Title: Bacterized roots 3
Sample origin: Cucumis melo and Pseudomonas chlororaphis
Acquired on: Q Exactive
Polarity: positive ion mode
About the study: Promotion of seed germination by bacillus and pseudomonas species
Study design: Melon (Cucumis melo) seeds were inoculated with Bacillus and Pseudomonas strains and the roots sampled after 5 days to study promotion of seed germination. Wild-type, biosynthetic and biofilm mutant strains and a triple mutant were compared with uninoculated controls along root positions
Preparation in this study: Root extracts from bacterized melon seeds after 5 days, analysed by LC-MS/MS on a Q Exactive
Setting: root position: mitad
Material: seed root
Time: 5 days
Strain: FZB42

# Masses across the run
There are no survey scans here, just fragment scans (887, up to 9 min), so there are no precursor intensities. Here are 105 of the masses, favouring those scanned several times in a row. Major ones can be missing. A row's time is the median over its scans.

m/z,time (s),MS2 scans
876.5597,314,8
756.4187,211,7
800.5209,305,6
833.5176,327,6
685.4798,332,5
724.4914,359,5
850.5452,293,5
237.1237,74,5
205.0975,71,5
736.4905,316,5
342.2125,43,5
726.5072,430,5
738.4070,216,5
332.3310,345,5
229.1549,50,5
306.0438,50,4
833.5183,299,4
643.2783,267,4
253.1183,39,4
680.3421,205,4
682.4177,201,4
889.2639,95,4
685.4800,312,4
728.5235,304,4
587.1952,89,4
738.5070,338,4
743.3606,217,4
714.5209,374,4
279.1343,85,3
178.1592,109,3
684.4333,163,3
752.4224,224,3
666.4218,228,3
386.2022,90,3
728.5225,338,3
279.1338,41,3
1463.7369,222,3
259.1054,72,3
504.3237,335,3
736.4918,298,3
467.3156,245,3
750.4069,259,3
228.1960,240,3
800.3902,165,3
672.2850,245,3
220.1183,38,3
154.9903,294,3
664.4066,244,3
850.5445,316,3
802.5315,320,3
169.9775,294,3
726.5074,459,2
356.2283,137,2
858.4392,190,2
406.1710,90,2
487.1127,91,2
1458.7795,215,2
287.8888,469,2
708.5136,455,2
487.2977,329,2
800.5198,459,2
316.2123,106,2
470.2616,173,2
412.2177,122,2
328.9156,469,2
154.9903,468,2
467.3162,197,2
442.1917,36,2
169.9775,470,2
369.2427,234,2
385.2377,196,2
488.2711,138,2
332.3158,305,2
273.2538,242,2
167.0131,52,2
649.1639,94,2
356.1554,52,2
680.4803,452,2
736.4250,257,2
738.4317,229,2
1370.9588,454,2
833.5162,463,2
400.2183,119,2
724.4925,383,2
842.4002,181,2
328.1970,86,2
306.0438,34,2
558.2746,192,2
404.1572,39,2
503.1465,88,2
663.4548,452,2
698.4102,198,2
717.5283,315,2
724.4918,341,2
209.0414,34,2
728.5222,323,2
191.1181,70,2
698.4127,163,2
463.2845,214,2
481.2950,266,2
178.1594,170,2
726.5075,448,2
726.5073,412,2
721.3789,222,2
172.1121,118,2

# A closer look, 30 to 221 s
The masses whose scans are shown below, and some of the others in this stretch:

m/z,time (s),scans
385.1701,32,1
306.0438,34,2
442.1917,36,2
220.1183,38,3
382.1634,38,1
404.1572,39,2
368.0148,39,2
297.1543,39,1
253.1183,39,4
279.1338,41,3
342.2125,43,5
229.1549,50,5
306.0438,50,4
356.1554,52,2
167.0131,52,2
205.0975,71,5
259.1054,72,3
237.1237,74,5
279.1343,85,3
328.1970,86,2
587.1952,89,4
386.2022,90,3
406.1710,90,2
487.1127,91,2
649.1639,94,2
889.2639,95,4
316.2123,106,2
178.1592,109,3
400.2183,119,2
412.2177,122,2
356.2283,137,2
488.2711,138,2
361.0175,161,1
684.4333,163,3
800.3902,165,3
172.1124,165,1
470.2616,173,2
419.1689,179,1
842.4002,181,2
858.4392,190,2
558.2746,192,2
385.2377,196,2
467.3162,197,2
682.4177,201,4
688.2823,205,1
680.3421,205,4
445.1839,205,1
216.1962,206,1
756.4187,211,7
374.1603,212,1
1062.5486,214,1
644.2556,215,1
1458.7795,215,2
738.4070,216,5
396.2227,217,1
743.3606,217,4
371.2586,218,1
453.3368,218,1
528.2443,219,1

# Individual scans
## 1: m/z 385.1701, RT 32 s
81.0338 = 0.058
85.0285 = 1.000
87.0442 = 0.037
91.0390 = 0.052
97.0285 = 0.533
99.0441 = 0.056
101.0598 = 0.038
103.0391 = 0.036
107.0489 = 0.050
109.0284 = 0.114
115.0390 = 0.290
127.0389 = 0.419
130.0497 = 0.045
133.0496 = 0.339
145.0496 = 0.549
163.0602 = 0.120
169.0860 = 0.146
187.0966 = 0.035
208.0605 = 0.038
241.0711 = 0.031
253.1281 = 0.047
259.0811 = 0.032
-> C15H29O11+; most likely C15H28O11 as [M+H]+. No structure assigned.
Annotated peaks: 81.0338 = C5H5O+; 85.0285 = C4H5O2+; 91.0390 = C3H7O3+; 97.0285 = C5H5O2+; 99.0441 = C5H7O2+; 107.0489 = C7H7O+; 109.0284 = C6H5O2+; 115.0390 = C5H7O3+; 127.0389 = C6H7O3+; 133.0496 = C5H9O4+; 145.0496 = C6H9O4+; 163.0602 = C6H11O5+; 169.0860 = C9H13O3+; 253.1281 = C10H21O7+

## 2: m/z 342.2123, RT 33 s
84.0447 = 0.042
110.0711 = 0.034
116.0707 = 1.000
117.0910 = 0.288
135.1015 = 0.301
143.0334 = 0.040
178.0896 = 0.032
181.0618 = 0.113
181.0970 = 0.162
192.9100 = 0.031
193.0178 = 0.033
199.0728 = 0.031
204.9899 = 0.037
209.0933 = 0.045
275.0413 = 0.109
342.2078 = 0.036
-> Small ions: 135.1015 C6H15O3+, 117.0910 C6H13O2+, 116.0707 C5H10NO2+. Candidate ion formulas, none certain: C14H32NO8+, score 0.50.

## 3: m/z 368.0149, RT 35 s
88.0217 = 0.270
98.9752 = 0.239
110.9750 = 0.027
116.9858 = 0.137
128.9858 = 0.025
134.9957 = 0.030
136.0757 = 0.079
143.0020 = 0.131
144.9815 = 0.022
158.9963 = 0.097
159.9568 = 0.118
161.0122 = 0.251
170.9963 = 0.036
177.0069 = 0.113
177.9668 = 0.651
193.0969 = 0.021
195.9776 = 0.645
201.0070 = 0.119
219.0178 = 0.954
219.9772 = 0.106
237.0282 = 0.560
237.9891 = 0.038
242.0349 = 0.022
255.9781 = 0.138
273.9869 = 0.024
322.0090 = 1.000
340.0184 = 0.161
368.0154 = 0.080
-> Mass differences fit CH2O2 to 322.0090. Small ions: 136.0757 C8H10NO+.

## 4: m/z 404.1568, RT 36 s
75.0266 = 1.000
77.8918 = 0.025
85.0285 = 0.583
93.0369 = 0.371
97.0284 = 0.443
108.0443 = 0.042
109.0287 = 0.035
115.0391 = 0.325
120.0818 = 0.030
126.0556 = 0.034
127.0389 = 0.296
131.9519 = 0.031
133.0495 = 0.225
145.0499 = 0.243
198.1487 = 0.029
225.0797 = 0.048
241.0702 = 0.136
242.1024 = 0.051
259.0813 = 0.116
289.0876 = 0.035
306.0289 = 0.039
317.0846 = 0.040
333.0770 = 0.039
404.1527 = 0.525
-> Small ions: 133.0495 C5H9O4+, 127.0389 C6H7O3+, 115.0391 C5H7O3+, 97.0284 C5H5O2+, 85.0285 C4H5O2+.

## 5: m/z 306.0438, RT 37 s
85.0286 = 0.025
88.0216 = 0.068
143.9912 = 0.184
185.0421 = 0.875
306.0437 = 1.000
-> [M+Na]+ of C9H17NO5S2, probably CN(C)C(=S)SC1OC(CO)C(O)C(O)C1O.
Chance of each structure for C9H17NO5S2 [M+Na]+: CN(C)C(=S)SC1OC(CO)C(O)C(O)C1O, p=75%; other, p=25%
Annotated peaks: 88.0216 = C3H6NS+; 143.9912 = C3H7NNaS2+; 306.0437 = precursor

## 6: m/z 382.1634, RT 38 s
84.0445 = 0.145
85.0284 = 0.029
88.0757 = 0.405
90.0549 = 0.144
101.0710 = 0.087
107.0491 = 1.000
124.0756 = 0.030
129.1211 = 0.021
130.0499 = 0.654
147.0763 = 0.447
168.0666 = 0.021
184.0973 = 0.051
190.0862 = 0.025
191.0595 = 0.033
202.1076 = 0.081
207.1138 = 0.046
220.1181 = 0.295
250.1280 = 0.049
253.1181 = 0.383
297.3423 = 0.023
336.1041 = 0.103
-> Ion formula probably C17H24N3O7+.
Annotated peaks: 84.0445 = C4H6NO+; 88.0757 = C4H10NO+; 90.0549 = C3H8NO2+; 101.0710 = C4H9N2O+; 107.0491 = C7H7O+; 130.0499 = C5H8NO3+; 147.0763 = C5H11N2O3+; 184.0973 = C9H14NO3+; 202.1076 = C9H16NO4+; 207.1138 = C11H15N2O2+; 220.1181 = C9H18NO5+; 250.1280 = C10H20NO6+; 253.1181 = C12H17N2O4+

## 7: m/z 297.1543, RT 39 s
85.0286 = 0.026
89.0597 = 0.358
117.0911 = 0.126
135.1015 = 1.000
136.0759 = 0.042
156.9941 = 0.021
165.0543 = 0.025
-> Ion formula probably C12H25O8+.
Annotated peaks: 89.0597 = C4H9O2+; 117.0911 = C6H13O2+; 135.1015 = C6H15O3+

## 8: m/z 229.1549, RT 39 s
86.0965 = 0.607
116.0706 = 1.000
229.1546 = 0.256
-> [M+H]+ of C11H20N2O3; a weak lead is H-Ile-Pro-OH, CCC(C)C(N)C(=O)N1CCCC1C(=O)O or something close to it.
Chance of each structure for C11H20N2O3 [M+H]+: H-Ile-Pro-OH, CCC(C)C(N)C(=O)N1CCCC1C(=O)O, p=43%; Leucylproline, CC(C)CC(N)C(=O)N1CCCC1C(=O)O, p=24%; CC=C(NC(=O)C(N)CC(C)C)C(=O)OC (in silico), p=3%; other, p=30%
Annotated peaks: 86.0965 = C5H12N+; 116.0706 = C5H10NO2+; 229.1546 = precursor

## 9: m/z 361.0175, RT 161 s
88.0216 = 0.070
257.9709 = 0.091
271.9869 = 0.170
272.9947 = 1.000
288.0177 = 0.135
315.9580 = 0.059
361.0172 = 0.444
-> Candidate ion formulas, none certain: C12H13N2O7S2+, score 0.14.

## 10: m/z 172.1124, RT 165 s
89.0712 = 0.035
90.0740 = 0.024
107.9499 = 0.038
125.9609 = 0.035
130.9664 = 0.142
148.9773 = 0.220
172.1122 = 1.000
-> Reads as inorganic or metal-containing ion.

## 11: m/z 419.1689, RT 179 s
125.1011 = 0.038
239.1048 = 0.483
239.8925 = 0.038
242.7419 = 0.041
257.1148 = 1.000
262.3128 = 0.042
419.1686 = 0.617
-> Ion formula probably C20H28NaO8+.
Chance of each structure for C20H28O8 [M+Na]+: Pteroside P, Cc1c(CCOC2OC(CO)C(O)C(O)C2O)c(CO)cc2c1C(=O)C(C)C2, p=9%; Cc1c(O)c2c(c(C)c1CCOC1OC(CO)C(O)C(O)C1O)C(=O)C(C)C2, p=3%; other, p=88%
Annotated peaks: 239.1048 = C14H16NaO2+; 257.1148 = C14H18NaO3+; 419.1686 = precursor

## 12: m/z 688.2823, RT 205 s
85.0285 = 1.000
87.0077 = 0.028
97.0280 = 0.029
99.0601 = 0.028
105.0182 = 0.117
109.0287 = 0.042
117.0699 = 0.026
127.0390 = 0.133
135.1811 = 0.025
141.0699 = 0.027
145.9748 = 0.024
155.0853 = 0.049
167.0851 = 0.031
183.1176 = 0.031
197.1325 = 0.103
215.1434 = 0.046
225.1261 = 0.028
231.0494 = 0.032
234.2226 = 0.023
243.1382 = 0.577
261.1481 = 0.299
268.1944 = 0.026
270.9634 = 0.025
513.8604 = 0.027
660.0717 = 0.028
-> C31H46NO16+; most likely C31H42O16 as [M+NH4]+. No structure assigned.
Annotated peaks: 85.0285 = C4H5O2+; 105.0182 = C3H5O4+; 109.0287 = C6H5O2+; 127.0390 = C6H7O3+; 155.0853 = C12H11+; 197.1325 = C15H17+; 215.1434 = C15H19O+; 243.1382 = C16H19O2+; 261.1481 = C16H21O3+

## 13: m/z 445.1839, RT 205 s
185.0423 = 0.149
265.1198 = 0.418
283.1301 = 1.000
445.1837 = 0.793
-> Ion formula C22H30NaO8+; adduct and structure open.
Annotated peaks: 185.0423 = C6H10NaO5+; 265.1198 = C16H18NaO2+; 283.1301 = C16H20NaO3+; 445.1837 = precursor

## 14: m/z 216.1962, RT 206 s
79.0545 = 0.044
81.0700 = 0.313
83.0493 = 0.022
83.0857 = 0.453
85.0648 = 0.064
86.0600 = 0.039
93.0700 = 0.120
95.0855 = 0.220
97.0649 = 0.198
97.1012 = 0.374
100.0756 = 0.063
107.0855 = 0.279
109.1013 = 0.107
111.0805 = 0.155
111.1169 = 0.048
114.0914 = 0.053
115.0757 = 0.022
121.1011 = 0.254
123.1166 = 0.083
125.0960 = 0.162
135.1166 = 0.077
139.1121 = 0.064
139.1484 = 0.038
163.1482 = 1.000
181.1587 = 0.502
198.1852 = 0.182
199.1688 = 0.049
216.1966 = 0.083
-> Ion formula C12H26NO2+; adduct and structure open.
Annotated peaks: 79.0545 = C6H7+; 81.0700 = C6H9+; 83.0857 = C6H11+; 85.0648 = C5H9O+; 93.0700 = C7H9+; 95.0855 = C7H11+; 97.0649 = C6H9O+; 97.1012 = C7H13+; 100.0756 = C5H10NO+; 107.0855 = C8H11+; 109.1013 = C8H13+; 111.0805 = C7H11O+; 111.1169 = C8H15+; 114.0914 = C6H12NO+; 121.1011 = C9H13+; 123.1166 = C9H15+; 135.1166 = C10H15+; 139.1121 = C9H15O+; 163.1482 = C12H19+ loss of 2 H2O + NH3; 181.1587 = C12H21O+ loss of H2O + NH3; 198.1852 = C12H24NO+ loss of H2O; 199.1688 = C12H23O2+ loss of NH3; 216.1966 = precursor

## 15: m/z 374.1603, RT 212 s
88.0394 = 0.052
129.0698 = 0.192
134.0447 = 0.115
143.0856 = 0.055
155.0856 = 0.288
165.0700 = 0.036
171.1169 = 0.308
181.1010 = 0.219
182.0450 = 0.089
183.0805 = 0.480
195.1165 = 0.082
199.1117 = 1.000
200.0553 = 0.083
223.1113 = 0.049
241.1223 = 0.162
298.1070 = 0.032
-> Ion formula C20H24NO6+; adduct and structure open.
Annotated peaks: 88.0394 = C3H6NO2+; 129.0698 = C10H9+; 134.0447 = C4H8NO4+; 143.0856 = C11H11+; 155.0856 = C12H11+; 171.1169 = C13H15+; 181.1010 = C14H13+; 182.0450 = C8H8NO4+; 183.0805 = C13H11O+; 195.1165 = C15H15+; 199.1117 = C14H15O+; 200.0553 = C8H10NO5+; 223.1113 = C16H15O+; 241.1223 = C16H17O2+

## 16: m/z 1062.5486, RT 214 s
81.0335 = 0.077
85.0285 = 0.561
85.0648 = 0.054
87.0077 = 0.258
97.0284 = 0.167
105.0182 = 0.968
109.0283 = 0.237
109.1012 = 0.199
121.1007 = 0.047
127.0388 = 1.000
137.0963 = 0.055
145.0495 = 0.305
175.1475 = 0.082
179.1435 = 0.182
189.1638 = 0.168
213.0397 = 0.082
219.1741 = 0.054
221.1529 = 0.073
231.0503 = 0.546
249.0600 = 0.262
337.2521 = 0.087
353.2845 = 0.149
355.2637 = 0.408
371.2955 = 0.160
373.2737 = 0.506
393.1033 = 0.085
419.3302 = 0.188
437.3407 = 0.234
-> C51H84NO22+; most likely C51H80O22 as [M+NH4]+. No structure assigned.
Annotated peaks: 81.0335 = C5H5O+; 85.0285 = C4H5O2+; 85.0648 = C5H9O+; 87.0077 = C3H3O3+; 97.0284 = C5H5O2+; 105.0182 = C3H5O4+; 109.0283 = C6H5O2+; 109.1012 = C8H13+; 121.1007 = C9H13+; 127.0388 = C6H7O3+; 137.0963 = C9H13O+; 145.0495 = C6H9O4+; 175.1475 = C13H19+; 179.1435 = C12H19O+; 189.1638 = C14H21+; 213.0397 = C9H9O6+; 219.1741 = C15H23O+; 221.1529 = C14H21O2+; 231.0503 = C9H11O7+; 249.0600 = C9H13O8+; 337.2521 = C24H33O+; 353.2845 = C25H37O+; 355.2637 = C24H35O2+; 371.2955 = C25H39O2+; 373.2737 = C24H37O3+; 393.1033 = C15H21O12+; 419.3302 = C30H43O+; 437.3407 = C30H45O2+

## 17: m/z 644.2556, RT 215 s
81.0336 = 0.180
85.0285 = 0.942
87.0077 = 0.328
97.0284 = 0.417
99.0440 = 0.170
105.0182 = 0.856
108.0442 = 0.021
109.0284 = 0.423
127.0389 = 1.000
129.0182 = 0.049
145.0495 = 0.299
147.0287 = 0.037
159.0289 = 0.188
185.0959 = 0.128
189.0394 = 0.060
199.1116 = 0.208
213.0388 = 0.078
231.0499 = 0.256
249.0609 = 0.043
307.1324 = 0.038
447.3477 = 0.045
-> C29H42NO15+; most likely C29H38O15 as [M+NH4]+. No structure assigned.
Annotated peaks: 81.0336 = C5H5O+; 85.0285 = C4H5O2+; 87.0077 = C3H3O3+; 97.0284 = C5H5O2+; 99.0440 = C5H7O2+; 105.0182 = C3H5O4+; 109.0284 = C6H5O2+; 127.0389 = C6H7O3+; 129.0182 = C5H5O4+; 145.0495 = C6H9O4+; 159.0289 = C6H7O5+; 185.0959 = C13H13O+; 189.0394 = C7H9O6+; 199.1116 = C14H15O+; 213.0388 = C9H9O6+; 231.0499 = C9H11O7+; 249.0609 = C9H13O8+

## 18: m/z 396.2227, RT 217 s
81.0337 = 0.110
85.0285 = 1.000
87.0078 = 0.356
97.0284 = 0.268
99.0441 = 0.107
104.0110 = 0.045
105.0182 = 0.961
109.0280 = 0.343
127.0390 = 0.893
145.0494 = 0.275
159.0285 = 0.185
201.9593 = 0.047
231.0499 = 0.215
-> C17H34NO9+; most likely C17H30O9 as [M+NH4]+. No structure assigned.
Chance of each structure for C17H30O9 [M+NH4]+: CCCCCCCCOC1OC(COC(=O)CC(=O)O)C(O)C(O)C1O (in silico), p=17%; other, p=83%
Annotated peaks: 81.0337 = C5H5O+; 85.0285 = C4H5O2+; 87.0078 = C3H3O3+; 97.0284 = C5H5O2+; 99.0441 = C5H7O2+; 105.0182 = C3H5O4+; 109.0280 = C6H5O2+; 127.0390 = C6H7O3+; 145.0494 = C6H9O4+; 159.0285 = C6H7O5+

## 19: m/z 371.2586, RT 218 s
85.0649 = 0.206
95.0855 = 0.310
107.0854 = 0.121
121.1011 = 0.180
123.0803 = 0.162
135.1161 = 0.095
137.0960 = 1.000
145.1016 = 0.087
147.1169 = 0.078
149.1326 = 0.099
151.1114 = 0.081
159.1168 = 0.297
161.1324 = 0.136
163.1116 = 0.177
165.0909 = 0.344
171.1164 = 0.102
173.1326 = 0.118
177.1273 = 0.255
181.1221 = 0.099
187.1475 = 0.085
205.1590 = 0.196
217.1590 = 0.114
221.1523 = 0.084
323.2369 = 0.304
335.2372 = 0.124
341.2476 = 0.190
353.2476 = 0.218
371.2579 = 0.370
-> Ion formula C24H35O3+; adduct and structure open.
Annotated peaks: 85.0649 = C5H9O+; 95.0855 = C7H11+; 107.0854 = C8H11+; 121.1011 = C9H13+; 123.0803 = C8H11O+; 135.1161 = C10H15+; 137.0960 = C9H13O+; 145.1016 = C11H13+; 147.1169 = C11H15+; 149.1326 = C11H17+; 151.1114 = C10H15O+; 159.1168 = C12H15+; 161.1324 = C12H17+; 163.1116 = C11H15O+; 165.0909 = C10H13O2+; 171.1164 = C13H15+; 173.1326 = C13H17+; 177.1273 = C12H17O+; 181.1221 = C11H17O2+; 187.1475 = C14H19+; 205.1590 = C14H21O+; 217.1590 = C15H21O+; 323.2369 = C23H31O+ loss of CH4O2; 335.2372 = C24H31O+ loss of 2 H2O; 341.2476 = C23H33O2+ loss of CH2O; 353.2476 = C24H33O2+ loss of H2O; 371.2579 = precursor

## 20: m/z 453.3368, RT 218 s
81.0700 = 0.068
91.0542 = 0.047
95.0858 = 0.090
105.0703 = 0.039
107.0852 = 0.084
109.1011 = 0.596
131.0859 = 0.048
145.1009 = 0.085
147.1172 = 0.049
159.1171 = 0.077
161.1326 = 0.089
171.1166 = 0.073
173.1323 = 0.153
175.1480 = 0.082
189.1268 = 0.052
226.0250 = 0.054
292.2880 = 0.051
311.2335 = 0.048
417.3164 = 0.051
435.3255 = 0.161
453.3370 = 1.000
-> Ion formula C30H45O3+; adduct and structure open.
Annotated peaks: 81.0700 = C6H9+; 91.0542 = C7H7+; 95.0858 = C7H11+; 105.0703 = C8H9+; 107.0852 = C8H11+; 109.1011 = C8H13+; 131.0859 = C10H11+; 145.1009 = C11H13+; 147.1172 = C11H15+; 159.1171 = C12H15+; 161.1326 = C12H17+; 171.1166 = C13H15+; 173.1323 = C13H17+; 175.1480 = C13H19+; 189.1268 = C13H17O+; 417.3164 = C30H41O+ loss of 2 H2O; 435.3255 = C30H43O2+ loss of H2O; 453.3370 = precursor

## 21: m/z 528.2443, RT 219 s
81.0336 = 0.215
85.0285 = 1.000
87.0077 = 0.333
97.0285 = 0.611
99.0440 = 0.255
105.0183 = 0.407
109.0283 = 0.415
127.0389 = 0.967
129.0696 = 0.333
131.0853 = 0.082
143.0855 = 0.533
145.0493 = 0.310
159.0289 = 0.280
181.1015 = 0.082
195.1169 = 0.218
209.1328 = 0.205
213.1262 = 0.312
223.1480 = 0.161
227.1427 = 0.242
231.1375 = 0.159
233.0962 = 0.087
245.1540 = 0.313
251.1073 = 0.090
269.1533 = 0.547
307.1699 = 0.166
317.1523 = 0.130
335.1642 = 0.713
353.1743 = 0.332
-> Ion formula probably C25H38NO11+.
Annotated peaks: 81.0336 = C5H5O+; 85.0285 = C4H5O2+; 87.0077 = C3H3O3+; 97.0285 = C5H5O2+; 99.0440 = C5H7O2+; 105.0183 = C3H5O4+; 109.0283 = C6H5O2+; 127.0389 = C6H7O3+; 129.0696 = C10H9+; 131.0853 = C10H11+; 143.0855 = C11H11+; 145.0493 = C6H9O4+; 159.0289 = C6H7O5+; 181.1015 = C14H13+; 195.1169 = C15H15+; 209.1328 = C16H17+; 223.1480 = C17H19+; 227.1427 = C16H19O+; 231.1375 = C15H19O2+; 233.0962 = C17H13O+; 245.1540 = C16H21O2+; 251.1073 = C17H15O2+; 269.1533 = C18H21O2+; 335.1642 = C22H23O3+; 353.1743 = C22H25O4+

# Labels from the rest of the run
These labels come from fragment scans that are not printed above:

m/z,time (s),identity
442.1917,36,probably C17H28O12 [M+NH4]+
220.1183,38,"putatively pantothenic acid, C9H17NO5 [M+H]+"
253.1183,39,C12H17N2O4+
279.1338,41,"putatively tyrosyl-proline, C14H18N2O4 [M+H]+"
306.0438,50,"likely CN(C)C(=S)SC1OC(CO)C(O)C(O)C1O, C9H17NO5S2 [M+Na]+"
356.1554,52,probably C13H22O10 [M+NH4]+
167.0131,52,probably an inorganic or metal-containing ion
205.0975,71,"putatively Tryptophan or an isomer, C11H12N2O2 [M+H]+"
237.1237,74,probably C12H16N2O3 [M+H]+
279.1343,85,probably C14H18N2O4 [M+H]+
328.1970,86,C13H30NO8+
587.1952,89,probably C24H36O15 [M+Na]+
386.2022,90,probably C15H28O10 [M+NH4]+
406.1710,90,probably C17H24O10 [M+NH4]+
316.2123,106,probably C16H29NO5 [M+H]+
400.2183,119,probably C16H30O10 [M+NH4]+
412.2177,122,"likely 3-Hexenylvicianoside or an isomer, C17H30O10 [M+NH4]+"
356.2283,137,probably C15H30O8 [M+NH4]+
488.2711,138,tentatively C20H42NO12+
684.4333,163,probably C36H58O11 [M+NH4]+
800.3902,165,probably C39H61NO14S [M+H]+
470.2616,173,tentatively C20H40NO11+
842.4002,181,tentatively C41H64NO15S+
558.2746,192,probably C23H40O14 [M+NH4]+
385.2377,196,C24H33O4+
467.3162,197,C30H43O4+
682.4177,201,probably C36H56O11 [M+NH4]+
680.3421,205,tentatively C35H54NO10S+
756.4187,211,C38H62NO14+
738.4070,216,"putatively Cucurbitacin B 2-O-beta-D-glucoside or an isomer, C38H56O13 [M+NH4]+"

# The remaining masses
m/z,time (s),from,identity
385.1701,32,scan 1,probably C15H28O11 [M+H]+
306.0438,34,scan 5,"likely CN(C)C(=S)SC1OC(CO)C(O)C(O)C1O, C9H17NO5S2 [M+Na]+"
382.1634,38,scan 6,tentatively C17H24N3O7+
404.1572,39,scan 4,unknown
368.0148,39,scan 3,unknown
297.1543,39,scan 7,tentatively C12H25O8+
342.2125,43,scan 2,unknown
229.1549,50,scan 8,"tentatively H-Ile-Pro-OH or an isomer, C11H20N2O3 [M+H]+"
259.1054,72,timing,probably [M+Na]+ of the molecule that gives 237.1237 (C12H16N2O3)
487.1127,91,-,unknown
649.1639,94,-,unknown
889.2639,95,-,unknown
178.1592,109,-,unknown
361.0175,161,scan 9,unknown
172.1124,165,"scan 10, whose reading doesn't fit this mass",unknown
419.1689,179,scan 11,tentatively C20H28NaO8+
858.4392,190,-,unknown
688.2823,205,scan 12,probably C31H42O16 [M+NH4]+
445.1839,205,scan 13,C22H30NaO8+
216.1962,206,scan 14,C12H26NO2+
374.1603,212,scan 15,C20H24NO6+
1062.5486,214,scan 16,probably C51H80O22 [M+NH4]+
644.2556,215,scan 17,probably C29H38O15 [M+NH4]+
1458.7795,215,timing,probably [2M+NH4]+ of the molecule that gives 738.4070 (putatively Cucurbitacin B 2-O-beta-D-glucoside or an isomer)
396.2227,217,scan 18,probably C17H30O9 [M+NH4]+
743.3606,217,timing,probably [M+Na]+ of the molecule that gives 738.4070 (putatively Cucurbitacin B 2-O-beta-D-glucoside or an isomer)
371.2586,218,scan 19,C24H35O3+
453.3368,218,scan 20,C30H45O3+
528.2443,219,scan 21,tentatively C25H38NO11+

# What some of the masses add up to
- At 74 s, 2 masses probably come from one molecule, C12H16N2O3: 237.1237 [M+H]+ and 259.1054 [M+Na]+.
- At 216 s, 3 masses probably come from one molecule, putatively Cucurbitacin B 2-O-beta-D-glucoside or an isomer (C38H56O13): 738.4070 [M+NH4]+, 743.3606 [M+Na]+ and 1458.7795 [2M+NH4]+.